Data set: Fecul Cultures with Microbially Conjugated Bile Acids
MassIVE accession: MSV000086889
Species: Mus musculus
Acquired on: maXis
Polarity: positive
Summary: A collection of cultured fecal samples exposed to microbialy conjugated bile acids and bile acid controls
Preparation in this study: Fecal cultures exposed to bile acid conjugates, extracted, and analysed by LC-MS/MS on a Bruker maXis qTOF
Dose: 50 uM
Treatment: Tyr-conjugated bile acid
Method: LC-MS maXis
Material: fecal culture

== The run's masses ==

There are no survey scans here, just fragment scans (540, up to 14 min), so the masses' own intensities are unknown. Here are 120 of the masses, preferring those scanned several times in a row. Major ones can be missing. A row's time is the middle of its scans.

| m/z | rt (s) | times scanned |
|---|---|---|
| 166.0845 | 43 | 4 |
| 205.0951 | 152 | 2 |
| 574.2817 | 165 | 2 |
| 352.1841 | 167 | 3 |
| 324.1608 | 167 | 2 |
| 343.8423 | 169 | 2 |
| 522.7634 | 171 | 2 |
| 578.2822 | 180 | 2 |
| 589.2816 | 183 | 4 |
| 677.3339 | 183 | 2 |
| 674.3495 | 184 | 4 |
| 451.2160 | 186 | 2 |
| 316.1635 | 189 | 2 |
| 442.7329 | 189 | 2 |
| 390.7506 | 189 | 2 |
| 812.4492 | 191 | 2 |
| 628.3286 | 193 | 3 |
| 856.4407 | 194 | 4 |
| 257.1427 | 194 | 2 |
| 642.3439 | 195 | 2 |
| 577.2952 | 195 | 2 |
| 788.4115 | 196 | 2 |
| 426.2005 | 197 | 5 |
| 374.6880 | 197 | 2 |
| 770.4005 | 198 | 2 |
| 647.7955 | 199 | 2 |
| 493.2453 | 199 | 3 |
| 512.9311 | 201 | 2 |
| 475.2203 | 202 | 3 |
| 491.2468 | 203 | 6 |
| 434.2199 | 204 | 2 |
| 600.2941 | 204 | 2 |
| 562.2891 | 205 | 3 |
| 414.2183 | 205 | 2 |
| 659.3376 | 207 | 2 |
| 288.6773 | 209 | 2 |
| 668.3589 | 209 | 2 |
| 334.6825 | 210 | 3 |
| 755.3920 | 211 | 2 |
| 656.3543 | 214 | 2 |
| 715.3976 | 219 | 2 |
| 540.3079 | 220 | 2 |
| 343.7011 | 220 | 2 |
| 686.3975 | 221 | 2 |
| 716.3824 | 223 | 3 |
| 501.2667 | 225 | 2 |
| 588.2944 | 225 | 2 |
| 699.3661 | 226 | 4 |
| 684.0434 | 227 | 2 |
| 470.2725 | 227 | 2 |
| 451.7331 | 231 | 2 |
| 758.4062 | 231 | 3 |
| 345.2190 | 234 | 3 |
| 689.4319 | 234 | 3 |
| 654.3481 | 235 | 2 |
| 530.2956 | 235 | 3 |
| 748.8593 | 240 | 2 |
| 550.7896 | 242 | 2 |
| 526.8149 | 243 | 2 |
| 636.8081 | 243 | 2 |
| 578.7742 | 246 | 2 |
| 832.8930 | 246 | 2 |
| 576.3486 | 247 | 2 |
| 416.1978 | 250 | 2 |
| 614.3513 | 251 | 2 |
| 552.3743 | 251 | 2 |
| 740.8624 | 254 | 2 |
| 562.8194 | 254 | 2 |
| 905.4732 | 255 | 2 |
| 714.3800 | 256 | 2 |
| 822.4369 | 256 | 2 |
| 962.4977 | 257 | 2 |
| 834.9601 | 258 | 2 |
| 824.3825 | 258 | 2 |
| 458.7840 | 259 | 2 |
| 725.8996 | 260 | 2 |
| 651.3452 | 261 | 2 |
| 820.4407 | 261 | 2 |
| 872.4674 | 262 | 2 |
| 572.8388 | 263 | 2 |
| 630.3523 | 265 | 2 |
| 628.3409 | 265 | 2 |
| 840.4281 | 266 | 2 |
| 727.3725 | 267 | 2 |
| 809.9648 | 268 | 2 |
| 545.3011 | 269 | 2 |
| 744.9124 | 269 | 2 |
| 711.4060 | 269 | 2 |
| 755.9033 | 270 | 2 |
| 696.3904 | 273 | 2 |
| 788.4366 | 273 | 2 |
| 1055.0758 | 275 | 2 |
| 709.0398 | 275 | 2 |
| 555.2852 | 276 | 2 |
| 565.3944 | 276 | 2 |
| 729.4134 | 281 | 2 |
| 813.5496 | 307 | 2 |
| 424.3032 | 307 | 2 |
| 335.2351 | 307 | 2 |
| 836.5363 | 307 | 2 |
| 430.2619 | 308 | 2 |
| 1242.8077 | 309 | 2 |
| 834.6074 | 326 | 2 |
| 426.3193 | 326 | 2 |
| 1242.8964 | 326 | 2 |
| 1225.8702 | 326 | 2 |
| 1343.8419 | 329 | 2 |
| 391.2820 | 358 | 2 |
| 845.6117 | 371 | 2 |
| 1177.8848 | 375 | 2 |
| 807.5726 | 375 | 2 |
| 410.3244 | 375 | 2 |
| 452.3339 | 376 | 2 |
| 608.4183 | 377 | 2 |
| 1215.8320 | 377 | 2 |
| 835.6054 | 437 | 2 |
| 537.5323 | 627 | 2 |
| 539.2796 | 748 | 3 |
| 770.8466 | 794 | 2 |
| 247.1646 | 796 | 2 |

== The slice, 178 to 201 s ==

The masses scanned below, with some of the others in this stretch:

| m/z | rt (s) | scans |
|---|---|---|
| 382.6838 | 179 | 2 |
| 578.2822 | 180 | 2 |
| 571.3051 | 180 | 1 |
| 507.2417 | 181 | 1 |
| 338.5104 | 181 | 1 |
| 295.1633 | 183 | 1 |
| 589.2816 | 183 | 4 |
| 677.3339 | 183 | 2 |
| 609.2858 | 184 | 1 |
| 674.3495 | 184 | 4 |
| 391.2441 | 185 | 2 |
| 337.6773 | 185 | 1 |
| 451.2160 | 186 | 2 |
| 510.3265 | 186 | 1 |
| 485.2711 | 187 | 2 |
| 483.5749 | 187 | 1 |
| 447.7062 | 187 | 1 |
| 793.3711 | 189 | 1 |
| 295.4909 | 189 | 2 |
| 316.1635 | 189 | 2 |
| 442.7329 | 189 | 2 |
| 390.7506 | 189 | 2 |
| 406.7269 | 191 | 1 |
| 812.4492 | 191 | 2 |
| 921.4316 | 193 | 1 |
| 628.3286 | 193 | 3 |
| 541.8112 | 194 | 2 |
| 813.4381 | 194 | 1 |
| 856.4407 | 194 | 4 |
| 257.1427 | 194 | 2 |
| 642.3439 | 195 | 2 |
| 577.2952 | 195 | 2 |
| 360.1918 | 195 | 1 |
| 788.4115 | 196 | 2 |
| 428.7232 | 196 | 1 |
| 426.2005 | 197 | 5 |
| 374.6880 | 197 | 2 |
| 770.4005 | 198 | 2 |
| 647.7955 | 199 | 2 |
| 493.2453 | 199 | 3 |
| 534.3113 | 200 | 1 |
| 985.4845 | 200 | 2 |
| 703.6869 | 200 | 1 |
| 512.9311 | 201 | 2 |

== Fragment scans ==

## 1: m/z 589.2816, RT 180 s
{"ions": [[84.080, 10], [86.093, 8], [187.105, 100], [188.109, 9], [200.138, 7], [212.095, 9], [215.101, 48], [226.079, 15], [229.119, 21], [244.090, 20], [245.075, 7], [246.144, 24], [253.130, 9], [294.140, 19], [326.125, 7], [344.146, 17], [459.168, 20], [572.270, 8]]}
Likely formula C24H40N6O11 ([M+H]+, ion C24H41N6O11+). A better scan would help confirm this.
Candidates for C24H40N6O11 [M+H]+, with the chance of each:
  CC(C)CC(NC(=O)C(CC(N)=O)NC(=O)C(CCC(=O)O)NC(=O)C(NC(=O)C(N)CC(=O)O)C(C)C)C(=O)O (in silico) (6%)
  CCC(C)C(NC(=O)C(CC(N)=O)NC(=O)C(CCC(=O)O)NC(=O)C(NC(=O)C(N)CC(=O)O)C(C)C)C(=O)O (in silico) (4%)
  something else (90%)
Assigned peaks:
  326.125 C9H20N5O8+
  253.130 C16H17N2O+
  246.144 C10H20N3O4+
  244.090 C9H14N3O5+
  200.138 C9H18N3O2+
  187.105 C8H15N2O3+
  84.080 C5H10N+

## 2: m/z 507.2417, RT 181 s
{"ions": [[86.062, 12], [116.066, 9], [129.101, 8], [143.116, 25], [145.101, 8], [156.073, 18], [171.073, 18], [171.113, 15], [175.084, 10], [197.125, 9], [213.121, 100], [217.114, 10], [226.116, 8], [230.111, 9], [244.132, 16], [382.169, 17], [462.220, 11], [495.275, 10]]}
Mass differences fit CH3NO to 462.220. Formula: undetermined. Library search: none.

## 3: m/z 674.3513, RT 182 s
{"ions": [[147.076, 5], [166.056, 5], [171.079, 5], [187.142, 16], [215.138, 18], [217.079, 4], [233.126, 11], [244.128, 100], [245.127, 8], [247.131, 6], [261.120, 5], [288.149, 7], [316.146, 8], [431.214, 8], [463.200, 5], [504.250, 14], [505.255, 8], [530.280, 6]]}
Likely formula C32H47N7O9 ([M+H]+, ion C32H48N7O9+). A better scan would help confirm this.
Candidates for C32H47N7O9 [M+H]+, with the chance of each:
  CC(N)C(=O)NC(C(=O)N1CCCC1C(=O)NC(Cc1ccc(O)cc1)C(=O)N1CCCC1C(=O)NC(CCC(N)=O)C(=O)O)C(C)C (25%)
  something else (75%)
Assigned peaks:
  463.200 C23H31N2O8+
  247.131 C15H19O3+
  245.127 C14H17N2O2+
  233.126 C13H17N2O2+
  217.079 C8H13N2O5+
  215.138 C10H19N2O3+
  187.142 C9H19N2O2+
  171.079 C12H11O+
  147.076 C5H11N2O3+

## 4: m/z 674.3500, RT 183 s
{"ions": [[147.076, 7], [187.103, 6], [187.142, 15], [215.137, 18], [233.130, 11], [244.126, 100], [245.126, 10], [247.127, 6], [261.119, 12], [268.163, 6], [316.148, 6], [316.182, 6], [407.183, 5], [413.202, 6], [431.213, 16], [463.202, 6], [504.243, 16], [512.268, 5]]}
Likely formula C32H47N7O9 ([M+H]+, ion C32H48N7O9+).
Candidates for C32H47N7O9 [M+H]+, with the chance of each:
  CC(N)C(=O)NC(C(=O)N1CCCC1C(=O)NC(Cc1ccc(O)cc1)C(=O)N1CCCC1C(=O)NC(CCC(N)=O)C(=O)O)C(C)C (14%)
  something else (86%)
Assigned peaks:
  463.202 C23H31N2O8+
  268.163 C13H22N3O3+
  233.130 C18H17+
  215.137 C10H19N2O3+
  187.142 C9H19N2O2+
  147.076 C5H11N2O3+

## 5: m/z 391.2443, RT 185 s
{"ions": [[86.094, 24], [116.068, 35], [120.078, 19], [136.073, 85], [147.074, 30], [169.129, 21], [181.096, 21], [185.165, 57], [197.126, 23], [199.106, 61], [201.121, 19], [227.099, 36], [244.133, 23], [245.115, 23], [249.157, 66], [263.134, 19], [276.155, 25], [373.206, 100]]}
Small ions: 116.068 C5H10NO2+, 86.094 C5H12N+. Possible markers: 86.094 (leucine or isoleucine immonium). Formula: undetermined. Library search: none.

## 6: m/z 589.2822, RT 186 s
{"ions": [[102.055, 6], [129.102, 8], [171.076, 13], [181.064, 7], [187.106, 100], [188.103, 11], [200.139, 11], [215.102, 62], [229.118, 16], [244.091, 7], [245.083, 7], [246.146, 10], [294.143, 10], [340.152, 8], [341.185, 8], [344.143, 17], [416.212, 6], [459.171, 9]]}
Likely formula C24H40N6O11 ([M+H]+, ion C24H41N6O11+). A better scan would help confirm this.
Candidates for C24H40N6O11 [M+H]+, with the chance of each:
  CC(C)CC(NC(=O)C(CC(N)=O)NC(=O)C(CCC(=O)O)NC(=O)C(NC(=O)C(N)CC(=O)O)C(C)C)C(=O)O (in silico) (6%)
  CCC(C)C(NC(=O)C(CC(N)=O)NC(=O)C(CCC(=O)O)NC(=O)C(NC(=O)C(N)CC(=O)O)C(C)C)C(=O)O (in silico) (4%)
  something else (90%)
Assigned peaks:
  344.143 C14H22N3O7+
  341.185 C13H29N2O8+
  246.146 C15H20NO2+
  244.091 C9H14N3O5+
  200.139 C9H18N3O2+
  187.106 C8H15N2O3+
  181.064 C13H9O+
  171.076 C7H11N2O3+
  129.102 C6H13N2O+
  102.055 C4H8NO2+

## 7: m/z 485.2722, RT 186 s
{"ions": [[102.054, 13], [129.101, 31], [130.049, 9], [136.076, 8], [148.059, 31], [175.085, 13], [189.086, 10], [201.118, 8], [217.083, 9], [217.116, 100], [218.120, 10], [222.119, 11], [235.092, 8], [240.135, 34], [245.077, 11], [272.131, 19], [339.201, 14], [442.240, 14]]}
Small ions: 102.054 C4H8NO2+. Formula: undetermined. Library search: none.

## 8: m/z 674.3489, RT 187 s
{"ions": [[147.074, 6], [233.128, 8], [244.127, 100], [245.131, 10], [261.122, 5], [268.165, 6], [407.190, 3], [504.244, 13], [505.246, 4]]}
Tentatively CC(N)C(=O)NC(C(=O)N1CCCC1C(=O)NC(Cc1ccc(O)cc1)C(=O)N1CCCC1C(=O)NC(CCC(N)=O)C(=O)O)C(C)C or a related isomer (C32H47N7O9, [M+H]+).
Assigned peaks:
  261.122 C14H17N2O3+
  233.128 C13H17N2O2+
  147.074 C5H11N2O3+

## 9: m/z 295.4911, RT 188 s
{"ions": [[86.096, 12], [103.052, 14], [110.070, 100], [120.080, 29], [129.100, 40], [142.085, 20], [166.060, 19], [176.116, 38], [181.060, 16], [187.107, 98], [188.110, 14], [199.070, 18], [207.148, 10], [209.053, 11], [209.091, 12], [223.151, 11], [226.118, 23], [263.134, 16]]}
Small ions: 86.096 C5H12N+. Formula: undetermined. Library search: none.

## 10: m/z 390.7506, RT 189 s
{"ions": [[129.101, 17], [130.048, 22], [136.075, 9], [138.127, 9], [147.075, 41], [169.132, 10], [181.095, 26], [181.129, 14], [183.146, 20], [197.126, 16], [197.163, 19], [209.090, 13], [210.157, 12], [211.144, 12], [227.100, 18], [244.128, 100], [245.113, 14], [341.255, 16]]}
Formula: undetermined. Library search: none.

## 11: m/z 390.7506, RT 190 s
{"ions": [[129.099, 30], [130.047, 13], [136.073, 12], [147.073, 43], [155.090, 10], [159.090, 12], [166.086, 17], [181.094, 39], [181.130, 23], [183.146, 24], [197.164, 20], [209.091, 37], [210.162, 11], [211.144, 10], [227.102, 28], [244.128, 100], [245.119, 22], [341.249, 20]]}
Small ions: 147.073 C5H11N2O3+. Formula: undetermined. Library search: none.

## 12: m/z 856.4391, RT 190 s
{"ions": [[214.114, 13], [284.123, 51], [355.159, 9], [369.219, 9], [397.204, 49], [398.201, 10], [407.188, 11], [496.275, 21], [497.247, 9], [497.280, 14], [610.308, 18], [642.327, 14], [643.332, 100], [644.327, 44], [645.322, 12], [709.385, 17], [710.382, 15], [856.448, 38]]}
Likely formula C37H61N9O14 ([M+H]+, ion C37H62N9O14+). Class: Carboxylic acids and derivatives.
Candidates for C37H61N9O14 [M+H]+, with the chance of each:
  CCC(C)C(NC(=O)C(CCC(=O)O)NC(=O)CNC(=O)C1CCCN1C(=O)C(NC(=O)C(N)CC(N)=O)C(C)C)C(=O)NC(C(=O)NC(CCC(=O)O)C(=O)O)C(C)C (in silico) (7%)
  CC(C)CC(NC(=O)C(CCC(=O)O)NC(=O)CNC(=O)C1CCCN1C(=O)C(NC(=O)C(N)CC(N)=O)C(C)C)C(=O)NC(C(=O)NC(CCC(=O)O)C(=O)O)C(C)C (in silico) (4%)
  something else (89%)

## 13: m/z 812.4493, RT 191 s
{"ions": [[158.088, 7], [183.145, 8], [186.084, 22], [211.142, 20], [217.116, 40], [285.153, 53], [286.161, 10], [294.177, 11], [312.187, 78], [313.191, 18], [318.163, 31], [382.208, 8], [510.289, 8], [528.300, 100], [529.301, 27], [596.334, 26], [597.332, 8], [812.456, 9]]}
Likely formula C36H61N9O12 ([M+H]+, ion C36H62N9O12+).

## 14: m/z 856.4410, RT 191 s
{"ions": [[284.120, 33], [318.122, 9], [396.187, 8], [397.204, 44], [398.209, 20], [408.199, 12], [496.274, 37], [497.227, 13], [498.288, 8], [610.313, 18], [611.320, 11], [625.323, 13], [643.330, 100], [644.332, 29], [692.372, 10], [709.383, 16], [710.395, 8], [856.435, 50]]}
Likely formula C37H61N9O14 ([M+H]+, ion C37H62N9O14+). Class: Carboxylic acids and derivatives. A better scan would help confirm this.

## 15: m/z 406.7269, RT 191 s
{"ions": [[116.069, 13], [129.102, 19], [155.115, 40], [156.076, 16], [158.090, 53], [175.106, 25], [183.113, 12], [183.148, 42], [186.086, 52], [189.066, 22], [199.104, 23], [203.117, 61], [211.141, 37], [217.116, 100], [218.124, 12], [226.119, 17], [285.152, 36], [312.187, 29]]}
Small ions: 116.069 C5H10NO2+. Formula: undetermined. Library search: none.

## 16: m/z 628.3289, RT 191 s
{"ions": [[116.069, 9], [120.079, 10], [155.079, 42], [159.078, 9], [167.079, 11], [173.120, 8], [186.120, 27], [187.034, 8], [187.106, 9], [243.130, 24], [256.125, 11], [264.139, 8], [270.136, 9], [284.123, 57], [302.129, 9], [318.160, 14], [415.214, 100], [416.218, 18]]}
Likely formula C27H45N7O10 ([M+H]+, ion C27H46N7O10+). A better scan would help confirm this.
Assigned peaks:
  270.136 C7H20N5O6+
  187.106 C8H15N2O3+
  167.079 C8H11N2O2+
  159.078 C11H11O+
  155.079 C7H11N2O2+
  120.079 C8H10N+
  116.069 C5H10NO2+

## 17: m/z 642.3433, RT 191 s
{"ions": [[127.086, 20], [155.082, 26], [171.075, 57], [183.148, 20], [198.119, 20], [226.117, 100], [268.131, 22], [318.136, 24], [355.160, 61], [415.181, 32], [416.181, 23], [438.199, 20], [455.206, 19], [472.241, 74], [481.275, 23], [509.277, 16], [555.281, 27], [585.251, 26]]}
Likely formula C28H47N7O10 ([M+H]+, ion C28H48N7O10+). A better scan would help confirm this.
Assigned peaks:
  415.181 C17H27N4O8+
  226.117 C10H16N3O3+
  183.148 C10H19N2O+
  171.075 C7H11N2O3+
  127.086 C6H11N2O+

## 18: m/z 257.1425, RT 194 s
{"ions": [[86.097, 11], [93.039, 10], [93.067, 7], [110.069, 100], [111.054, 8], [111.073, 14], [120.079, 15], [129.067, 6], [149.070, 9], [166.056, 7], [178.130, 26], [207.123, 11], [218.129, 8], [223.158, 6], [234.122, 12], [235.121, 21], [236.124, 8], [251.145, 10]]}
Small ions: 86.097 C5H12N+. Candidate ion formulas, none certain: C11H21N4OS+, score 0.30. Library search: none.

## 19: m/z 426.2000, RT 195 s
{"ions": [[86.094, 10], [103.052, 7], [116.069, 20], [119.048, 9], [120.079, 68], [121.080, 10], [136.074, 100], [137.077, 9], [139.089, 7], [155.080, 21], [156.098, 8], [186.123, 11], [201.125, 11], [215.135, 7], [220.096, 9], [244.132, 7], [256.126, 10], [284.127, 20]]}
Tentatively Phe-Tyr-Pro, NC(Cc1ccccc1)C(=O)NC(Cc1ccc(O)cc1)C(=O)N1CCCC1C(=O)O or a related isomer (C23H27N3O5, [M+H]+). Class: Carboxylic acids and derivatives.
Assigned peaks:
  284.127 C17H18NO3+
  256.126 C11H18N3O4+
  244.132 C15H18NO2+
  220.096 C12H14NO3+
  215.135 C10H19N2O3+
  201.125 C14H17O+
  186.123 C8H16N3O2+
  155.080 C7H11N2O2+
  136.074 C8H10NO+
  120.079 C8H10N+
  119.048 C8H7O+
  116.069 C5H10NO2+
  103.052 C8H7+

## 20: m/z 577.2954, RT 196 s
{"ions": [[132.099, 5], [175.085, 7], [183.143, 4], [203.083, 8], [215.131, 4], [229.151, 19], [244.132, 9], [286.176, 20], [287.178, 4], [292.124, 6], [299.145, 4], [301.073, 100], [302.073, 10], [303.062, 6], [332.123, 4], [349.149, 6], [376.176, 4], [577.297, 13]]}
Likely formula C27H40N6O8 ([M+H]+, ion C27H41N6O8+). Class: Polypeptides.
Candidates for C27H40N6O8 [M+H]+, with the chance of each:
  CC(C)CC(NC(=O)C1CCCN1C(=O)CNC(=O)C(CCC(N)=O)NC(=O)C(N)Cc1ccc(O)cc1)C(=O)O (in silico) (8%)
  CCC(C)C(NC(=O)C1CCCN1C(=O)CNC(=O)C(CCC(N)=O)NC(=O)C(N)Cc1ccc(O)cc1)C(=O)O (in silico) (3%)
  something else (89%)
Assigned peaks:
  577.297 C27H41N6O8+ (precursor)
  349.149 C16H21N4O5+
  244.132 C15H18NO2+
  203.083 C16H11+
  175.085 C10H11N2O+

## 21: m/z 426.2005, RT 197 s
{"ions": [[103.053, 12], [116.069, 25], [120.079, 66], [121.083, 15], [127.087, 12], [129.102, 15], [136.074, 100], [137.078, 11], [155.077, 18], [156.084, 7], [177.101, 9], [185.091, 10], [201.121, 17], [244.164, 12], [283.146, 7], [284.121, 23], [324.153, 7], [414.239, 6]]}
Tentatively Phe-Tyr-Pro, NC(Cc1ccccc1)C(=O)NC(Cc1ccc(O)cc1)C(=O)N1CCCC1C(=O)O or a related isomer (C23H27N3O5, [M+H]+). Class: Carboxylic acids and derivatives.
Assigned peaks:
  284.121 C12H18N3O5+
  283.146 C22H19+
  244.164 C11H22N3O3+
  201.121 C9H17N2O3+
  185.091 C8H13N2O3+
  177.101 C10H13N2O+
  136.074 C8H10NO+
  129.102 C6H13N2O+
  127.087 C6H11N2O+
  120.079 C8H10N+
  116.069 C5H10NO2+
  103.053 C8H7+

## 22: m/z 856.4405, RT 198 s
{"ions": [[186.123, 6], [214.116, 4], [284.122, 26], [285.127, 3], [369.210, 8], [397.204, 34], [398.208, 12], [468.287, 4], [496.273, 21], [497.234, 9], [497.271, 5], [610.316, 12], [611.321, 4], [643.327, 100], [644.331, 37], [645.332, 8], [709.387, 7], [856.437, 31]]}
Likely formula C37H61N9O14 ([M+H]+, ion C37H62N9O14+). Class: Carboxylic acids and derivatives.
Candidates for C37H61N9O14 [M+H]+, with the chance of each:
  CCC(C)C(NC(=O)C(CCC(=O)O)NC(=O)CNC(=O)C1CCCN1C(=O)C(NC(=O)C(N)CC(N)=O)C(C)C)C(=O)NC(C(=O)NC(CCC(=O)O)C(=O)O)C(C)C (in silico) (7%)
  CC(C)CC(NC(=O)C(CCC(=O)O)NC(=O)CNC(=O)C1CCCN1C(=O)C(NC(=O)C(N)CC(N)=O)C(C)C)C(=O)NC(C(=O)NC(CCC(=O)O)C(=O)O)C(C)C (in silico) (4%)
  something else (89%)
Assigned peaks:
  856.437 C37H62N9O14+ (precursor)
  186.123 C8H16N3O2+

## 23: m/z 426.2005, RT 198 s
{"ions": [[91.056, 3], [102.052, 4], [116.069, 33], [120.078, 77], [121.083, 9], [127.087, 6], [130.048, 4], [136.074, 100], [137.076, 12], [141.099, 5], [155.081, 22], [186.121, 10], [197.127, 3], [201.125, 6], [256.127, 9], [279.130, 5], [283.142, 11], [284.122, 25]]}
Tentatively Phe-Tyr-Pro, NC(Cc1ccccc1)C(=O)NC(Cc1ccc(O)cc1)C(=O)N1CCCC1C(=O)O or a related isomer (C23H27N3O5, [M+H]+). Class: Carboxylic acids and derivatives.
Assigned peaks:
  284.122 C12H18N3O5+
  283.142 C17H19N2O2+
  279.130 C14H19N2O4+
  256.127 C11H18N3O4+
  201.125 C14H17O+
  186.121 C8H16N3O2+
  155.081 C7H11N2O2+
  136.074 C8H10NO+
  120.078 C8H10N+
  116.069 C5H10NO2+

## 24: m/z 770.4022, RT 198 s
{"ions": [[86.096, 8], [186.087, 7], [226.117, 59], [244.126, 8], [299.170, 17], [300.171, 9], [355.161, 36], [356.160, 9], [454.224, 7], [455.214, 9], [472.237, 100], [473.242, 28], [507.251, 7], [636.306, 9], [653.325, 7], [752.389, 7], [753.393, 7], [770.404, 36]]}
Best ion formula, uncertain: C33H56N9O12+.
Assigned peaks:
  770.404 C33H56N9O12+ (precursor)
  752.389 C33H54N9O11+ (H2O lost)
  226.117 C10H16N3O3+
  186.087 C7H12N3O3+
  86.096 C5H12N+

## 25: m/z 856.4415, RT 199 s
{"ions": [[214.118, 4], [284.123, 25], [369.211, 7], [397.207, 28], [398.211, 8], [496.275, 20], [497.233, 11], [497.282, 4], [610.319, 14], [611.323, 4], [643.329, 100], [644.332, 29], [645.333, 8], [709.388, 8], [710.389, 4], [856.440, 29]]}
Likely formula C37H61N9O14 ([M+H]+, ion C37H62N9O14+). Class: Carboxylic acids and derivatives.
Candidates for C37H61N9O14 [M+H]+, with the chance of each:
  CCC(C)C(NC(=O)C(CCC(=O)O)NC(=O)CNC(=O)C1CCCN1C(=O)C(NC(=O)C(N)CC(N)=O)C(C)C)C(=O)NC(C(=O)NC(CCC(=O)O)C(=O)O)C(C)C (in silico) (7%)
  CC(C)CC(NC(=O)C(CCC(=O)O)NC(=O)CNC(=O)C1CCCN1C(=O)C(NC(=O)C(N)CC(N)=O)C(C)C)C(=O)NC(C(=O)NC(CCC(=O)O)C(=O)O)C(C)C (in silico) (4%)
  something else (89%)
Assigned peaks:
  856.440 C37H62N9O14+ (precursor)
  214.118 C9H16N3O3+

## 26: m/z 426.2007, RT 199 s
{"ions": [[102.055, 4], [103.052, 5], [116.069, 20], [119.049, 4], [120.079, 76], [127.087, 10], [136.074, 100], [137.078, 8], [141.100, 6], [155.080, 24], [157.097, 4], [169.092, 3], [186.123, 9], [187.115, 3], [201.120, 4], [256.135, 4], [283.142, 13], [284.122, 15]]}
Tentatively Phe-Tyr-Pro, NC(Cc1ccccc1)C(=O)NC(Cc1ccc(O)cc1)C(=O)N1CCCC1C(=O)O or a related isomer (C23H27N3O5, [M+H]+). Class: Carboxylic acids and derivatives.
Assigned peaks:
  284.122 C12H18N3O5+
  201.120 C9H17N2O3+
  186.123 C8H16N3O2+
  157.097 C7H13N2O2+
  155.080 C7H11N2O2+
  141.100 C7H13N2O+
  136.074 C8H10NO+
  127.087 C6H11N2O+
  120.079 C8H10N+
  119.049 C8H7O+
  116.069 C5H10NO2+
  103.052 C8H7+
  102.055 C4H8NO2+

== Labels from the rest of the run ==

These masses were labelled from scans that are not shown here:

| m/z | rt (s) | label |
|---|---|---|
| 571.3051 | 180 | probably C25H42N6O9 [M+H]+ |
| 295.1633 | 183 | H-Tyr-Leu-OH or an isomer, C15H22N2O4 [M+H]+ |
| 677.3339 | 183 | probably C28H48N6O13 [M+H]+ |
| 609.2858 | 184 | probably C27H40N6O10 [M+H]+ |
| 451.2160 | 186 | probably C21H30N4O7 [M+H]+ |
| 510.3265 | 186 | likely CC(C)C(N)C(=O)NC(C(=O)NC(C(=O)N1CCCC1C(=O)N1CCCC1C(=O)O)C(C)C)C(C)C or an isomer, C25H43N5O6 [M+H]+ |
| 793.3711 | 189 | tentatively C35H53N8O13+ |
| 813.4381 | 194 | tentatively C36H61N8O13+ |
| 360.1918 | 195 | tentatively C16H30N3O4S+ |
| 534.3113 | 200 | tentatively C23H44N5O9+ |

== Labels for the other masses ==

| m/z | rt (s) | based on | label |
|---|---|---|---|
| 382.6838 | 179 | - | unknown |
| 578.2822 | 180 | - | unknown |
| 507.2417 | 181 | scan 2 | unknown |
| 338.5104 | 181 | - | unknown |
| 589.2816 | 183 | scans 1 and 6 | probably C24H40N6O11 [M+H]+ |
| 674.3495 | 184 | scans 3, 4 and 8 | tentatively CC(N)C(=O)NC(C(=O)N1CCCC1C(=O)NC(Cc1ccc(O)cc1)C(=O)N1CCCC1C(=O)NC(CCC(N)=O)C(=O)O)C(C)C or an isomer, C32H47N7O9 [M+H]+ |
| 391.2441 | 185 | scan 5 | unknown |
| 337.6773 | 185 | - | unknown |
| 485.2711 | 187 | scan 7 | unknown |
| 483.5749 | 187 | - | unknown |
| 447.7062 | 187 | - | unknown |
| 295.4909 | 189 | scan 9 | unknown |
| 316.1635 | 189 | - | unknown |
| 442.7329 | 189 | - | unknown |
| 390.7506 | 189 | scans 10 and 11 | unknown |
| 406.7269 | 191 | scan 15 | unknown |
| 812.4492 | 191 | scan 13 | probably C36H61N9O12 [M+H]+ |
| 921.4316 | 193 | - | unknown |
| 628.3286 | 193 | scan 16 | probably C27H45N7O10 [M+H]+ |
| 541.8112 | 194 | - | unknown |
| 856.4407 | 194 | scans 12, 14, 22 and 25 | probably C37H61N9O14 [M+H]+ |
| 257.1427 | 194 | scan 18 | unknown |
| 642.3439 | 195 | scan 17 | probably C28H47N7O10 [M+H]+ |
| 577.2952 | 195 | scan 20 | probably C27H40N6O8 [M+H]+ |
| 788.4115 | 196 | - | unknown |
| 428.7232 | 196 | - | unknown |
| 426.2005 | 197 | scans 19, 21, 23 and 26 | tentatively Phe-Tyr-Pro or an isomer, C23H27N3O5 [M+H]+ |
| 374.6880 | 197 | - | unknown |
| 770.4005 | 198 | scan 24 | tentatively C33H56N9O12+ |
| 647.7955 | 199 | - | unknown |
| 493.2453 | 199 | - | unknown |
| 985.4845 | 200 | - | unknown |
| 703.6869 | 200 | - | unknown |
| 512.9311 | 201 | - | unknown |